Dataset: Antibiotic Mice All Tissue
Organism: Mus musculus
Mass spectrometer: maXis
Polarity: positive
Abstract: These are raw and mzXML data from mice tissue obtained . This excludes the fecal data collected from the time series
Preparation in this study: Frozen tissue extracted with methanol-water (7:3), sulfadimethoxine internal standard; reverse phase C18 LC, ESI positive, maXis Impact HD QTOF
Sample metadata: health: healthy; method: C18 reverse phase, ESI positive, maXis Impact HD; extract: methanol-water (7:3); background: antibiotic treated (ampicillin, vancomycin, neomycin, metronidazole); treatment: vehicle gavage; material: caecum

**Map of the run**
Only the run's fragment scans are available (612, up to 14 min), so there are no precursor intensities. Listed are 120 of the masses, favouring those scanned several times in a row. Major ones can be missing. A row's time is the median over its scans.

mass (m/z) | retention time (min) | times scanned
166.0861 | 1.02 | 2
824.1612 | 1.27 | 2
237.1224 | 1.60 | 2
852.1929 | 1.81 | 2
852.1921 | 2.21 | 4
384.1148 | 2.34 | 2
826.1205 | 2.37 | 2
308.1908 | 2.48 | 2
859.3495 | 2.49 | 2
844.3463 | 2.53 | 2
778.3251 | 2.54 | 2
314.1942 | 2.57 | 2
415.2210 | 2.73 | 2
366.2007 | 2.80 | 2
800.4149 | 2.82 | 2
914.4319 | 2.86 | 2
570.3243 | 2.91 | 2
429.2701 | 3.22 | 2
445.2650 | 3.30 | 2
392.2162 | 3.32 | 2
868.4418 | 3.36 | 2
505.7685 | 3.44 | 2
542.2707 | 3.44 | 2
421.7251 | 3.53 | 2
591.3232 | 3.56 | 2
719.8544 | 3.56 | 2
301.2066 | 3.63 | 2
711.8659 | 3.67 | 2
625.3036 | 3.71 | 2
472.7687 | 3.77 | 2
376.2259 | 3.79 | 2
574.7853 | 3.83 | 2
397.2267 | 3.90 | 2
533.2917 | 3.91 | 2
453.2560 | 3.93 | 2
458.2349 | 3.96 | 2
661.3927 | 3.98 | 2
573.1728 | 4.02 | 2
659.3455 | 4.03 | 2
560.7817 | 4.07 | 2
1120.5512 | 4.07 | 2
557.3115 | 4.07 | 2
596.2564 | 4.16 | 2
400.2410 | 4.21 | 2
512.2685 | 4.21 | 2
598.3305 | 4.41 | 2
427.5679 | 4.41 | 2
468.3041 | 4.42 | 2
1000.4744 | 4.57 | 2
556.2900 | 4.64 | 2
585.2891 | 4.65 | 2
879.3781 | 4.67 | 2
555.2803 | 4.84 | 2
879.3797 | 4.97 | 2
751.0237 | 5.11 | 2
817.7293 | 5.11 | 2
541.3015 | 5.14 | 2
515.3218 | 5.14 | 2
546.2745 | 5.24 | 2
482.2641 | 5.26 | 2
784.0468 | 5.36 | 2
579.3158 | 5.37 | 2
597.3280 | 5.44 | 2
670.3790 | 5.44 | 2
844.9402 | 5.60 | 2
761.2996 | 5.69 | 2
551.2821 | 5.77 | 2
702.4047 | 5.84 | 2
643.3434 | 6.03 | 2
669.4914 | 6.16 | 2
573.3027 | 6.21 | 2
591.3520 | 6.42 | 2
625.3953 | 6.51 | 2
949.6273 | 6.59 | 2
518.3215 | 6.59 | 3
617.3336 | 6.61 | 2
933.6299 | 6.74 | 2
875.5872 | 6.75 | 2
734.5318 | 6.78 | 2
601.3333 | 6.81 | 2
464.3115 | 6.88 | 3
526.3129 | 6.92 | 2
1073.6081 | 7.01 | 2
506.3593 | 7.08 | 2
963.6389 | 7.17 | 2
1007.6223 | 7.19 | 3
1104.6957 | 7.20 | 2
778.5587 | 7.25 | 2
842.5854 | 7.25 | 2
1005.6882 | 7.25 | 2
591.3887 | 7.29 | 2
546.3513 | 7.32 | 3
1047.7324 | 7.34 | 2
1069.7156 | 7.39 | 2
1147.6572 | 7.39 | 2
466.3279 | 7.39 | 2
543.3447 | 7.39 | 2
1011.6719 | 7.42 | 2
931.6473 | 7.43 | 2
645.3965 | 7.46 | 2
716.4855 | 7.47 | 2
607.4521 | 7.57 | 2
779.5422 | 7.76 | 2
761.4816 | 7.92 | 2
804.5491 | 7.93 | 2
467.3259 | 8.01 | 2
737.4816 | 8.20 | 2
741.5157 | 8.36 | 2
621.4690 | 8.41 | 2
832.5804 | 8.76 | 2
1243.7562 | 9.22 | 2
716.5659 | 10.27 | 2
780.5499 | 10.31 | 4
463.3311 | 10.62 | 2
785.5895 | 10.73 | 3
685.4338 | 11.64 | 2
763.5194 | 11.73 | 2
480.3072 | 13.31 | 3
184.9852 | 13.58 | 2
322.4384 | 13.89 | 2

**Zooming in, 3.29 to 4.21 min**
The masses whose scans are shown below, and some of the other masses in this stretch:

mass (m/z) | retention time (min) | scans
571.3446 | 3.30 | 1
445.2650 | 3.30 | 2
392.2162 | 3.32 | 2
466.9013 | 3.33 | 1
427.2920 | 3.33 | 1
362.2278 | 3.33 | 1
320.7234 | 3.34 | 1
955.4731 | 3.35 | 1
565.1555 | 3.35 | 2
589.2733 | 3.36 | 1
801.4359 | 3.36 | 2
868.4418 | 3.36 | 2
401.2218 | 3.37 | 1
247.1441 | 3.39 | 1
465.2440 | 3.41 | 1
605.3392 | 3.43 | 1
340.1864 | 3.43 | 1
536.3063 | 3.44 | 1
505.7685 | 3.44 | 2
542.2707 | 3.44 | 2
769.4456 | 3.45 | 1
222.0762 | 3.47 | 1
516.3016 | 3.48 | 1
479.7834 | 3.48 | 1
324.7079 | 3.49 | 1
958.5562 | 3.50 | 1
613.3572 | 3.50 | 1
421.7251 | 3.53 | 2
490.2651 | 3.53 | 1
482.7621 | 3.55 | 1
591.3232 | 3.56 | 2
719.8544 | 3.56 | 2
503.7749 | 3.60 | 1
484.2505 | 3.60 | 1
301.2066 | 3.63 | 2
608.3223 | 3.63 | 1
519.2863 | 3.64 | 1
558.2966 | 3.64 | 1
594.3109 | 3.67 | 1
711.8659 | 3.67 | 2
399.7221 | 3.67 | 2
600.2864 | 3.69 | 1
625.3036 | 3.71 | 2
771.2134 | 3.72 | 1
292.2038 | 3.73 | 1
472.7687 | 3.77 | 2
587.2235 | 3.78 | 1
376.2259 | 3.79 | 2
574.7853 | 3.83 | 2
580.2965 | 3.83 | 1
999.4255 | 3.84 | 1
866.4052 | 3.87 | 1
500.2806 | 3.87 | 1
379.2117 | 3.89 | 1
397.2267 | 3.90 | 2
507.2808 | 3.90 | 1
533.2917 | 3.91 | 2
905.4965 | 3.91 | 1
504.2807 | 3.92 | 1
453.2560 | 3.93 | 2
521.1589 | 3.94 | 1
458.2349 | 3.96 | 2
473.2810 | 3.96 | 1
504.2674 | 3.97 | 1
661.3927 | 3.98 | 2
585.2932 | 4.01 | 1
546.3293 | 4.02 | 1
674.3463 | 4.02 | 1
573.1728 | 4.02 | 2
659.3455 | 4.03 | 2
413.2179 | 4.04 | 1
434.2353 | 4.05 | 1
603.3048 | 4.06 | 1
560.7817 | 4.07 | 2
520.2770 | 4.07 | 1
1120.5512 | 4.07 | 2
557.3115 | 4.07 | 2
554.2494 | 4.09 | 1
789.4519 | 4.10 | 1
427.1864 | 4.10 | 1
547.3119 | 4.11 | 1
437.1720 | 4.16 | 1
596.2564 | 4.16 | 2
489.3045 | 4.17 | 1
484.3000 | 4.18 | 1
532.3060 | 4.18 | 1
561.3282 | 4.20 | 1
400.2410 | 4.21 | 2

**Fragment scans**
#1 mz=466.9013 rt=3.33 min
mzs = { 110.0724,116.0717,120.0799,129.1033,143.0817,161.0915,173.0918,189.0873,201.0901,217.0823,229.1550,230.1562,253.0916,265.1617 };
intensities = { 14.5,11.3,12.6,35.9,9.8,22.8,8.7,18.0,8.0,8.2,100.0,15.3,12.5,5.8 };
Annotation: By mass alone: 161.0915 C6H13N2O3+, 129.1033 C6H13N2O+, 116.0717 C5H10NO2+. No confident formula. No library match.

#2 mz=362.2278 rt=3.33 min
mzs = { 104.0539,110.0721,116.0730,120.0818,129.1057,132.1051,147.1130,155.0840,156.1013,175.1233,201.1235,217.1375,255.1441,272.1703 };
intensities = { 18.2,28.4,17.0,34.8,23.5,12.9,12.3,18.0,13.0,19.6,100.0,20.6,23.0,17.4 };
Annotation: No confident formula. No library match.

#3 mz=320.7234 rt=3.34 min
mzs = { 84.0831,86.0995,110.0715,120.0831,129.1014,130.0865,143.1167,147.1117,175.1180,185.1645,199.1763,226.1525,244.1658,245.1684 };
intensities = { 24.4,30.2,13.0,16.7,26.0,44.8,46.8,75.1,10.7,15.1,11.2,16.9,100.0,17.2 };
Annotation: No confident formula. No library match.

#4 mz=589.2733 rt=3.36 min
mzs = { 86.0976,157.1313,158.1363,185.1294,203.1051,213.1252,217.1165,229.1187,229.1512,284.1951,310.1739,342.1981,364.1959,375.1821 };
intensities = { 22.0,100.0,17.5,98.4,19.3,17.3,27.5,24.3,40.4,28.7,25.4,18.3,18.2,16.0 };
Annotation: By mass alone: 86.0976 C5H12N+. No confident formula. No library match.

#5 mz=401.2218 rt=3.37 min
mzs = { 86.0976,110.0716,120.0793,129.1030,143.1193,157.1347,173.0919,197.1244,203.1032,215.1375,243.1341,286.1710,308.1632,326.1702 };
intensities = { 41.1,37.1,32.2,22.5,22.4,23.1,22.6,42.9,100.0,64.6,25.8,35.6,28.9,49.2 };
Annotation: By mass alone: 157.1347 C8H17N2O+, 129.1030 C6H13N2O+, 86.0976 C5H12N+. No confident formula. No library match.

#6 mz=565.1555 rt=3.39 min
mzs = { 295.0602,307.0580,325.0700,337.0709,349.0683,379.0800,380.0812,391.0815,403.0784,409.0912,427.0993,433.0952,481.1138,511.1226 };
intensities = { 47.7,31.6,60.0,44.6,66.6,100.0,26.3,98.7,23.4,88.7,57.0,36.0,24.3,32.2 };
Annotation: The ion is C26H29O14+.

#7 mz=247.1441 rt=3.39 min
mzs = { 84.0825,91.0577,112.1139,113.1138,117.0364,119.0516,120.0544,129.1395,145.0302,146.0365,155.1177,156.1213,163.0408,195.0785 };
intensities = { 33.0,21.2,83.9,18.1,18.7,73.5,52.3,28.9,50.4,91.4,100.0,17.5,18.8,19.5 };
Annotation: By mass alone: 129.1395 C7H17N2+. No confident formula. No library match.

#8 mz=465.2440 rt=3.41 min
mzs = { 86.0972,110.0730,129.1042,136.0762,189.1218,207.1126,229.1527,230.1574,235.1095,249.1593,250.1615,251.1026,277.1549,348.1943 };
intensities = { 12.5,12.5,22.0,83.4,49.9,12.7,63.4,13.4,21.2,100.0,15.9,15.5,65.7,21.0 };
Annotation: By mass alone: 86.0972 C5H12N+. No confident formula. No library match.

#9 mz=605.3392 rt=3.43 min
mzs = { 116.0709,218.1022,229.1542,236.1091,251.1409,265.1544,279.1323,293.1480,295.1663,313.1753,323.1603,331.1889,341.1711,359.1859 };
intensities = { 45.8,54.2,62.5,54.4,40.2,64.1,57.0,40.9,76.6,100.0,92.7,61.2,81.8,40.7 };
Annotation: C27H49N4O11+; most likely C27H48N4O11 as [M+H]+. No structure assigned. (p = 0.89).
Annotated peaks: 116.0709: C5H10NO2+ | 218.1022: C9H16NO5+ | 229.1542: C11H21N2O3+ | 251.1409: C13H19N2O3+ | 265.1544: C14H21N2O3+ | 279.1323: C14H19N2O4+ | 295.1663: C15H23N2O4+ | 313.1753: C15H25N2O5+ | 323.1603: C16H23N2O5+ | 341.1711: C16H25N2O6+

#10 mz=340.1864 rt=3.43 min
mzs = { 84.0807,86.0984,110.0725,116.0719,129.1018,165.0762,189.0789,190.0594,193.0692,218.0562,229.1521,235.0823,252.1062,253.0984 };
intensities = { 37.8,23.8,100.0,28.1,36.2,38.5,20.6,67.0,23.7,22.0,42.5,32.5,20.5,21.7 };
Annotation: C16H26N3O5+; most likely C16H25N3O5 as [M+H]+. No structure assigned. This scan alone may not settle the call. (p = 0.72).
Chance of each structure for C16H25N3O5 [M+H]+: CCC(C)C(NC(=O)C1CCC(=O)N1)C(=O)N1CCCC1C(=O)O (0.17) | CC(C)CC(NC(=O)C1CCC(=O)N1)C(=O)N1CCCC1C(=O)O (0.14) | other (0.69)
Annotated peaks: 84.0807: C5H10N+ | 116.0719: C5H10NO2+ | 129.1018: C6H13N2O+ | 165.0762: C6H13O5+ (C10H13N3 lost) | 189.0789: C11H11NO2+• | 235.0823: C12H13NO4+•

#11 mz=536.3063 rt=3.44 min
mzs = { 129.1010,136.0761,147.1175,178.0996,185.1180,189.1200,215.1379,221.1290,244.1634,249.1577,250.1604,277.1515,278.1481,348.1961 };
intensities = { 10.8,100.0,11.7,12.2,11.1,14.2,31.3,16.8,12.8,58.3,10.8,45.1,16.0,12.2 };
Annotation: Best ion formula, uncertain: C26H42N5O7+. (p = 0.52).
Chance of each structure for C26H41N5O7 [M+H]+: CCC(C)C(N)C(=O)NC(Cc1ccc(O)cc1)C(=O)NC(CC(C)C)C(=O)NCC(=O)NC(C)C(=O)O (0.06) | CNC(=O)C(CC(=O)O)NC(=O)C(CC(C)C)NC(=O)C(CC(C)C)NC(=O)C(N)Cc1ccc(O)cc1 (0.04) | other (0.90)
Annotated peaks: 136.0761: C8H10NO+ | 147.1175: C11H15+ | 178.0996: C11H14O2+• | 185.1180: C10H17O3+ | 221.1290: C12H17N2O2+ | 277.1515: C10H21N4O5+ | 348.1961: C23H26NO2+

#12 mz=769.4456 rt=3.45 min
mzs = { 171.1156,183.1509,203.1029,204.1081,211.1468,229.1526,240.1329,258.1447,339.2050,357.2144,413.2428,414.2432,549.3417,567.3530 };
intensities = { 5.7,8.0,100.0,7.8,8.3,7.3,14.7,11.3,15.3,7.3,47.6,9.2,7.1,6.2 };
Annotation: Best ion formula, uncertain: C35H61N8O11+. (p = 0.69).
Annotated peaks: 171.1156: C13H15+ | 211.1468: C16H19+

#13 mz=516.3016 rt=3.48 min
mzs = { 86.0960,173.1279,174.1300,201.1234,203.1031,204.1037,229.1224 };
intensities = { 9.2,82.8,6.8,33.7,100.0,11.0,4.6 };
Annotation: The ion is C23H42N5O8+. (p = 0.96).
Annotated peaks: 86.0960: C5H12N+ | 173.1279: C8H17N2O2+ | 201.1234: C9H17N2O3+ | 203.1031: C8H15N2O4+ | 229.1224: C15H17O2+

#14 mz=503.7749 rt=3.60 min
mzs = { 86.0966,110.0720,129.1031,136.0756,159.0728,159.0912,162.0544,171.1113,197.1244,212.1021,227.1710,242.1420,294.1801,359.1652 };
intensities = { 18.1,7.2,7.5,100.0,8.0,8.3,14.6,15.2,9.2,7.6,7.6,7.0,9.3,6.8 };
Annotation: By mass alone: 129.1031 C6H13N2O+, 86.0966 C5H12N+. No confident formula. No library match.

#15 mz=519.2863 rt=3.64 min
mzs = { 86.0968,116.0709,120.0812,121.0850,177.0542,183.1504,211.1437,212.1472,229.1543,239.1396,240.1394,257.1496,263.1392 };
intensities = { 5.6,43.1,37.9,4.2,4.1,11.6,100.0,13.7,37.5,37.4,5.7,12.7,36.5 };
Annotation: By mass alone: 116.0709 C5H10NO2+, 86.0968 C5H12N+. Tentative formulas, best first: C28H43N2O5S+, score 0.09. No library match.

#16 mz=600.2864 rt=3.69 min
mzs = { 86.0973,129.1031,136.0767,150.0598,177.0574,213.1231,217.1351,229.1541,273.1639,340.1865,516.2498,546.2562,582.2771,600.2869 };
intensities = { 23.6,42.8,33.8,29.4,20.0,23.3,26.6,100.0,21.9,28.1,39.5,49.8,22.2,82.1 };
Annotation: Best ion formula, uncertain: C31H42N3O9+. This scan alone may not settle the call. (p = 0.77).
Chance of each structure for C31H41N3O9 [M+H]+: O=C(C=Cc1ccc(O)cc1)NCCCN(CCCCNCC(=O)C(O)C(O)C(O)CO)C(=O)C=Cc1ccc(O)cc1 (in silico) (0.10) | other (0.90)
Annotated peaks: 86.0973: C5H12N+ | 129.1031: C6H13N2O+ | 136.0767: C8H10NO+ | 177.0574: C13H7N+• | 213.1231: C10H17N2O3+ | 217.1351: C13H17N2O+ | 229.1541: C11H21N2O3+ | 273.1639: C21H21+ | 340.1865: C16H26N3O5+ | 516.2498: C30H34N3O5+ | 582.2771: C31H40N3O8+ (H2O lost) | 600.2869: precursor

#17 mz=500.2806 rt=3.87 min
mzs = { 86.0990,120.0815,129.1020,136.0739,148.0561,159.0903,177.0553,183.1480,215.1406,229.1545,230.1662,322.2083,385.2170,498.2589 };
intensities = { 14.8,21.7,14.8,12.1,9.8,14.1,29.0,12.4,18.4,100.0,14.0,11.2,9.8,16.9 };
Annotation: No confident formula. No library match.

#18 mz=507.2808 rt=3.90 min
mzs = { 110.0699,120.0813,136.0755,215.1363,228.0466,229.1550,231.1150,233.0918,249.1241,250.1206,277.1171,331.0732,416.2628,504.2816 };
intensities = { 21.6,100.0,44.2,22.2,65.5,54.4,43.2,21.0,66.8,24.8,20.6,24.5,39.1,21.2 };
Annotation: Best ion formula, uncertain: C25H39N4O7+. (p = 0.77).
Annotated peaks: 136.0755: C8H10NO+ | 229.1550: C11H21N2O3+ | 233.0918: C12H13N2O3+ | 249.1241: C13H17N2O3+ | 277.1171: C14H17N2O4+

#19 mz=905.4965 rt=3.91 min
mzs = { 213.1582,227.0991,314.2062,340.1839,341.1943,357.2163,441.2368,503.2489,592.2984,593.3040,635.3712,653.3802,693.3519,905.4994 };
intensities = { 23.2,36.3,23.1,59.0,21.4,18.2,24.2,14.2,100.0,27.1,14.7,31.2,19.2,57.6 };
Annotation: Best ion formula, uncertain: C43H69N8O13+. (p = 0.65).
Annotated peaks: 340.1839: C11H26N5O7+ | 905.4994: precursor

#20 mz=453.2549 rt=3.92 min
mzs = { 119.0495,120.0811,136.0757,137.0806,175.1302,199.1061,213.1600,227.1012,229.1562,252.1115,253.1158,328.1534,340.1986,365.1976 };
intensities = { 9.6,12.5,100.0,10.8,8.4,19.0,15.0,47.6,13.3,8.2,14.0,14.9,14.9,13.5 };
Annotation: No confident formula. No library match.

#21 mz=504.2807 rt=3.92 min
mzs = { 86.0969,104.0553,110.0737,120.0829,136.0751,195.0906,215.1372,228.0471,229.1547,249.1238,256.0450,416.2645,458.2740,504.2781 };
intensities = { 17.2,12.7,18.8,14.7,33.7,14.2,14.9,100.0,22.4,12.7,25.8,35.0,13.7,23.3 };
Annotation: Precursor loses CH2O2 to 458.2740. By mass alone: 86.0969 C5H12N+. No confident formula. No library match.

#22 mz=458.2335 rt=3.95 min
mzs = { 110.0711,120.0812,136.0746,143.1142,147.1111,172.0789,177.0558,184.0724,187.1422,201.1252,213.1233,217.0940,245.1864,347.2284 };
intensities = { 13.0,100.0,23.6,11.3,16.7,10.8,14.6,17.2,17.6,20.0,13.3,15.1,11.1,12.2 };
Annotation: No confident formula. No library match.

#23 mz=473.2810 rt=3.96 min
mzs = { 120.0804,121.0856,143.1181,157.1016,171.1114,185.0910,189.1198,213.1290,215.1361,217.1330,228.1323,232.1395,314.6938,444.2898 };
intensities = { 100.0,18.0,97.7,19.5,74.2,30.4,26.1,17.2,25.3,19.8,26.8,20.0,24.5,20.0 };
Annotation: By mass alone: 157.1016 C12H13+. No confident formula. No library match.

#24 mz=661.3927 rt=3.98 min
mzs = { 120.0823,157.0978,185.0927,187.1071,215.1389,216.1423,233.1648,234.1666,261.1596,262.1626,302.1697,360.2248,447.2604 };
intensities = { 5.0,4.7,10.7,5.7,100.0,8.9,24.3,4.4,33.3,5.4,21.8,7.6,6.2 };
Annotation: C33H53N6O8+; most likely C33H52N6O8 as [M+H]+. No structure assigned. (p = 0.96). Likely class: Polypeptides.
Chance of each structure for C33H52N6O8 [M+H]+: CC(C)CC(NC(=O)C(N)Cc1ccccc1)C(=O)NC(C(=O)NC(CO)C(=O)N1CCCC1C(=O)NC(C(=O)O)C(C)C)C(C)C (in silico) (0.09) | CCC(C)C(NC(=O)C(N)Cc1ccccc1)C(=O)NC(C(=O)NC(CO)C(=O)N1CCCC1C(=O)NC(C(=O)O)C(C)C)C(C)C (in silico) (0.05) | other (0.86)
Annotated peaks: 157.0978: C7H13N2O2+ | 185.0927: C8H13N2O3+ | 187.1071: C8H15N2O3+ | 215.1389: C10H19N2O3+ | 233.1648: C14H21N2O+ | 261.1596: C15H21N2O2+ | 360.2248: C15H30N5O5+ | 447.2604: C23H35N4O5+

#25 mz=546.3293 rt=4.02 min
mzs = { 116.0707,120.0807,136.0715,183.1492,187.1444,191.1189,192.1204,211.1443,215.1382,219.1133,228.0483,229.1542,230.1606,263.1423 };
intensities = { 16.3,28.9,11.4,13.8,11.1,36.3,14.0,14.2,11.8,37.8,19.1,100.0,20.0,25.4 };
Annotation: By mass alone: 116.0707 C5H10NO2+. No confident formula. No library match.

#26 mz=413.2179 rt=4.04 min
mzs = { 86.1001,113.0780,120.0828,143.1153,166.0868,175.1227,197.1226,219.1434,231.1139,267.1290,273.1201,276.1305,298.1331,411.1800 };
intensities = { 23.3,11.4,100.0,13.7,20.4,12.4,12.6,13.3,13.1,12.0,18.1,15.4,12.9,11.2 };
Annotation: No confident formula. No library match.

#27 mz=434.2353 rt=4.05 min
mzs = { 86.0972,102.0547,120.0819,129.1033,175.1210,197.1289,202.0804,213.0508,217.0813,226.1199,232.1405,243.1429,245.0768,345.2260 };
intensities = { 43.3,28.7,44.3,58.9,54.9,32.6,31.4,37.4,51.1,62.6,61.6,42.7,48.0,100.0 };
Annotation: By mass alone: 129.1033 C6H13N2O+, 102.0547 C4H8NO2+, 86.0972 C5H12N+. No confident formula. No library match.

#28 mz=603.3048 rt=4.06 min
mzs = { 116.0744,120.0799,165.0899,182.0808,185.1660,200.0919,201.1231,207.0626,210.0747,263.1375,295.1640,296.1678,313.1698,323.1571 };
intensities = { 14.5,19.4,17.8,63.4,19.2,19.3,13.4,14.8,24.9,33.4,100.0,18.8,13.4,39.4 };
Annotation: Best ion formula, uncertain: C30H43N4O9+. (p = 0.69).
Annotated peaks: 182.0808: C9H12NO3+ | 185.1660: C10H21N2O+ | 200.0919: C9H14NO4+ | 201.1231: C9H17N2O3+ | 207.0626: C6H11N2O6+ | 263.1375: C14H19N2O3+ | 295.1640: C15H23N2O4+ | 323.1571: C11H23N4O7+

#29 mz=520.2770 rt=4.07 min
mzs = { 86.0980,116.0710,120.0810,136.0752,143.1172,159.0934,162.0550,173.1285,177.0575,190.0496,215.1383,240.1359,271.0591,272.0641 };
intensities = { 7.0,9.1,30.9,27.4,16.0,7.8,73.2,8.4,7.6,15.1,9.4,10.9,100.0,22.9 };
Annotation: By mass alone: 116.0710 C5H10NO2+. No confident formula. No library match.

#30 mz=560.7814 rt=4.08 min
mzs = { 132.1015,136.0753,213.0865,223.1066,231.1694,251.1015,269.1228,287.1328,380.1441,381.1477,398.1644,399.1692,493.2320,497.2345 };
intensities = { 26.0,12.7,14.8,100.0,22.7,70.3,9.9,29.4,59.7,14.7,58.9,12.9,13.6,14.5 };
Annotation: No confident formula. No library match.

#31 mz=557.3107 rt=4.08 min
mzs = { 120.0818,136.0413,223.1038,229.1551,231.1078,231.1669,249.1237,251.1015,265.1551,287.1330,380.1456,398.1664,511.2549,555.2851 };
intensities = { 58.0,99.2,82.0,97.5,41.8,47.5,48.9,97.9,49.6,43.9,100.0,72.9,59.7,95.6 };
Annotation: No confident formula. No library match.

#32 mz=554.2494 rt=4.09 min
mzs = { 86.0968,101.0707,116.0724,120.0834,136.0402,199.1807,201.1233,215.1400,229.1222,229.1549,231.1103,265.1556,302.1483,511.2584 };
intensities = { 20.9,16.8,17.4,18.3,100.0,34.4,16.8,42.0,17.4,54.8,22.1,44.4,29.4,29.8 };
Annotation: By mass alone: 101.0707 C4H9N2O+, 86.0968 C5H12N+. No confident formula. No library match.

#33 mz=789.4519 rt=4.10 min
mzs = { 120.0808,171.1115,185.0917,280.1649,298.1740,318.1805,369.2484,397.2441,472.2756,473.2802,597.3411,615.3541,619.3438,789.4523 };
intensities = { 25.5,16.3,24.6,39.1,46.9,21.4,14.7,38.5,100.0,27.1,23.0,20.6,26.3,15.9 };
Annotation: C38H61N8O10+; most likely C38H60N8O10 as [M+H]+. No structure assigned. (p = 0.96).
Annotated peaks: 185.0917: C8H13N2O3+ | 280.1649: C14H22N3O3+ | 318.1805: C17H24N3O3+ | 789.4523: precursor

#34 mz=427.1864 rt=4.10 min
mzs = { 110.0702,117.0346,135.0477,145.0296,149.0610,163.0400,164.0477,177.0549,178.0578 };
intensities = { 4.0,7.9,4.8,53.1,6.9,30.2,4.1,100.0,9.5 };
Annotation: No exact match. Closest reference: Feruloylputrescine, COc1cc(C=CC(=O)NCCCCN)ccc1O ([M+H]+ 265.1547), shifted by +162.0317 (+C9H6O3). So [M+H]+ of C23H26N2O6. The link is tentative.
Annotated peaks: 117.0346: C8H5O+ | 145.0296: C9H5O2+ | 149.0610: C9H9O2+ | 177.0549: C10H9O3+

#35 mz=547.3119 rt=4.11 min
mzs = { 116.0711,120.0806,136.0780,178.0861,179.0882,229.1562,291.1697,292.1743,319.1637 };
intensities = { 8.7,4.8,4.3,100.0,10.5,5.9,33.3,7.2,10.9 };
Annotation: C28H43N4O7+; most likely C28H42N4O7 as [M+H]+. No structure assigned. (p = 0.79).
Annotated peaks: 116.0711: C5H10NO2+ | 178.0861: C10H12NO2+ | 229.1562: C11H21N2O3+ | 291.1697: C16H23N2O3+

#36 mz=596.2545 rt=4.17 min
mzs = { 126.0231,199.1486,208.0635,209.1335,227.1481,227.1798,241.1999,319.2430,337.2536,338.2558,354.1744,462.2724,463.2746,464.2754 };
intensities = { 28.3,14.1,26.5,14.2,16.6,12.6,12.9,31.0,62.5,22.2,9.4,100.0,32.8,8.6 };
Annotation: Tentatively 3-Sulfocholyltaurine, CC(CCC(=O)NCCS(=O)(=O)O)C1CCC2C3C(O)CC4CC(OS(=O)(=O)O)CCC4(C)C3CC(O)C12C or a related isomer (C26H45NO10S2, [M+H]+). (p = 0.52).
Chance of each structure for C26H45NO10S2 [M+H]+: 3-Sulfocholyltaurine, CC(CCC(=O)NCCS(=O)(=O)O)C1CCC2C3C(O)CC4CC(OS(=O)(=O)O)CCC4(C)C3CC(O)C12C (0.40) | CC(CCC(=O)NCCS(=O)(=O)O)C1CCC2C3C(OS(=O)(=O)O)CC4CC(O)CCC4(C)C3CC(O)C12C (0.13) | CC(CCC(=O)NCCS(=O)(=O)O)C1CCC2C3C(OS(=O)(=O)O)C(O)C4CC(O)CCC4(C)C3CCC12C (0.06) | other (0.41)
Annotated peaks: 126.0231: C2H8NO3S+ | 199.1486: C15H19+ | 208.0635: C7H14NO4S+ | 209.1335: C16H17+ | 227.1481: C13H23OS+ | 227.1798: C17H23+ | 241.1999: C15H29S+ | 319.2430: C24H31+

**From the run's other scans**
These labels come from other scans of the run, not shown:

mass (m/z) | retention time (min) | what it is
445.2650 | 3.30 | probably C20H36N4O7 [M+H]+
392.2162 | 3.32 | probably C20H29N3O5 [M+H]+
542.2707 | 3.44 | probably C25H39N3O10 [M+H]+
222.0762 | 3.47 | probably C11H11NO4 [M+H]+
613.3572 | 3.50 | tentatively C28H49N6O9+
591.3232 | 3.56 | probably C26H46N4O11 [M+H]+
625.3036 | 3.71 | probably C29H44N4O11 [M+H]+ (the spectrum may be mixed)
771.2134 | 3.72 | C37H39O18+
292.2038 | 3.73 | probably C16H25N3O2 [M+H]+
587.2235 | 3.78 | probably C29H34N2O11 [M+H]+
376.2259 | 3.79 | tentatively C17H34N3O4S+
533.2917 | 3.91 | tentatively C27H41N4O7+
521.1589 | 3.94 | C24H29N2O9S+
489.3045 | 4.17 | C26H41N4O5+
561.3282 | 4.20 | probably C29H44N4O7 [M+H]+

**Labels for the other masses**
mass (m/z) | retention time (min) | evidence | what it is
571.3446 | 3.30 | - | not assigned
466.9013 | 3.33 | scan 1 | not assigned
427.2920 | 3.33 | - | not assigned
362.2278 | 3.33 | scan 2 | not assigned
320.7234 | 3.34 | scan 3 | not assigned
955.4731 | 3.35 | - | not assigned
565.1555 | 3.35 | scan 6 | probably C26H29O14+
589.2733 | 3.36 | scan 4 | not assigned
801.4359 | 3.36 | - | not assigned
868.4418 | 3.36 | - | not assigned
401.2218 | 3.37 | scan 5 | not assigned
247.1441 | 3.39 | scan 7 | not assigned
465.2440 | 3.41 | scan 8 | not assigned
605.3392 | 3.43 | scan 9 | probably C27H48N4O11 [M+H]+
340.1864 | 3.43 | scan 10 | probably C16H25N3O5 [M+H]+
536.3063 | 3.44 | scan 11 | tentatively C26H42N5O7+
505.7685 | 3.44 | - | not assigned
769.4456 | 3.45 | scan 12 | tentatively C35H61N8O11+
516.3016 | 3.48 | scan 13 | C23H42N5O8+
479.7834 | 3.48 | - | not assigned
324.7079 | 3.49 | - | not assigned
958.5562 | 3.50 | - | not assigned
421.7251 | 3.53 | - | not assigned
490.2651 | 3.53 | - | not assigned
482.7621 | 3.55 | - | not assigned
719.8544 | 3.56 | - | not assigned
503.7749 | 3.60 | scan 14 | not assigned
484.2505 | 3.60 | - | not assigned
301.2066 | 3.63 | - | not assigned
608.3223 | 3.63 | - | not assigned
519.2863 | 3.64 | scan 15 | not assigned
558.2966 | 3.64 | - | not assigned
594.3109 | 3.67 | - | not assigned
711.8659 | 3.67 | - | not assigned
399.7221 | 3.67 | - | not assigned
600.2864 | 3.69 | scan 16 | tentatively C31H42N3O9+
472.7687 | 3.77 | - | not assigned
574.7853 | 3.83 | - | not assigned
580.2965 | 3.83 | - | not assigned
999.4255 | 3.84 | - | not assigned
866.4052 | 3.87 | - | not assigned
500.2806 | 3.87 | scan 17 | not assigned
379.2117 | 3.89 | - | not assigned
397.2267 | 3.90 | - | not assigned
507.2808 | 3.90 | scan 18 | tentatively C25H39N4O7+
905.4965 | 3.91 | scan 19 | tentatively C43H69N8O13+
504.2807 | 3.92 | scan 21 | not assigned
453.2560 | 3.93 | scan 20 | not assigned
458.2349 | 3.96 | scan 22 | not assigned
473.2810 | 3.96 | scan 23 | not assigned
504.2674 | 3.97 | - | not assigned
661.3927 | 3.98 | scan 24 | probably C33H52N6O8 [M+H]+
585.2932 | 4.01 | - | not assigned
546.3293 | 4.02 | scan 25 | not assigned
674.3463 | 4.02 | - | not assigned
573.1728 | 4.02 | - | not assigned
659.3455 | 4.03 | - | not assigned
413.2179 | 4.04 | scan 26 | not assigned
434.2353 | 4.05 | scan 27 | not assigned
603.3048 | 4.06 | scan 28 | tentatively C30H43N4O9+
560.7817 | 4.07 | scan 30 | not assigned
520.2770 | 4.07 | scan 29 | not assigned
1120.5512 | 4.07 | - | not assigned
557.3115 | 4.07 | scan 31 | not assigned
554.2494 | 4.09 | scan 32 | not assigned
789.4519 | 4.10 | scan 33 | probably C38H60N8O10 [M+H]+
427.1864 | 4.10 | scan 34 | probably C23H26N2O6 [M+H]+
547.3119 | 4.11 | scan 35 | probably C28H42N4O7 [M+H]+
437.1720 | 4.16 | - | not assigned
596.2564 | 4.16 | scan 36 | tentatively 3-Sulfocholyltaurine or an isomer, C26H45NO10S2 [M+H]+
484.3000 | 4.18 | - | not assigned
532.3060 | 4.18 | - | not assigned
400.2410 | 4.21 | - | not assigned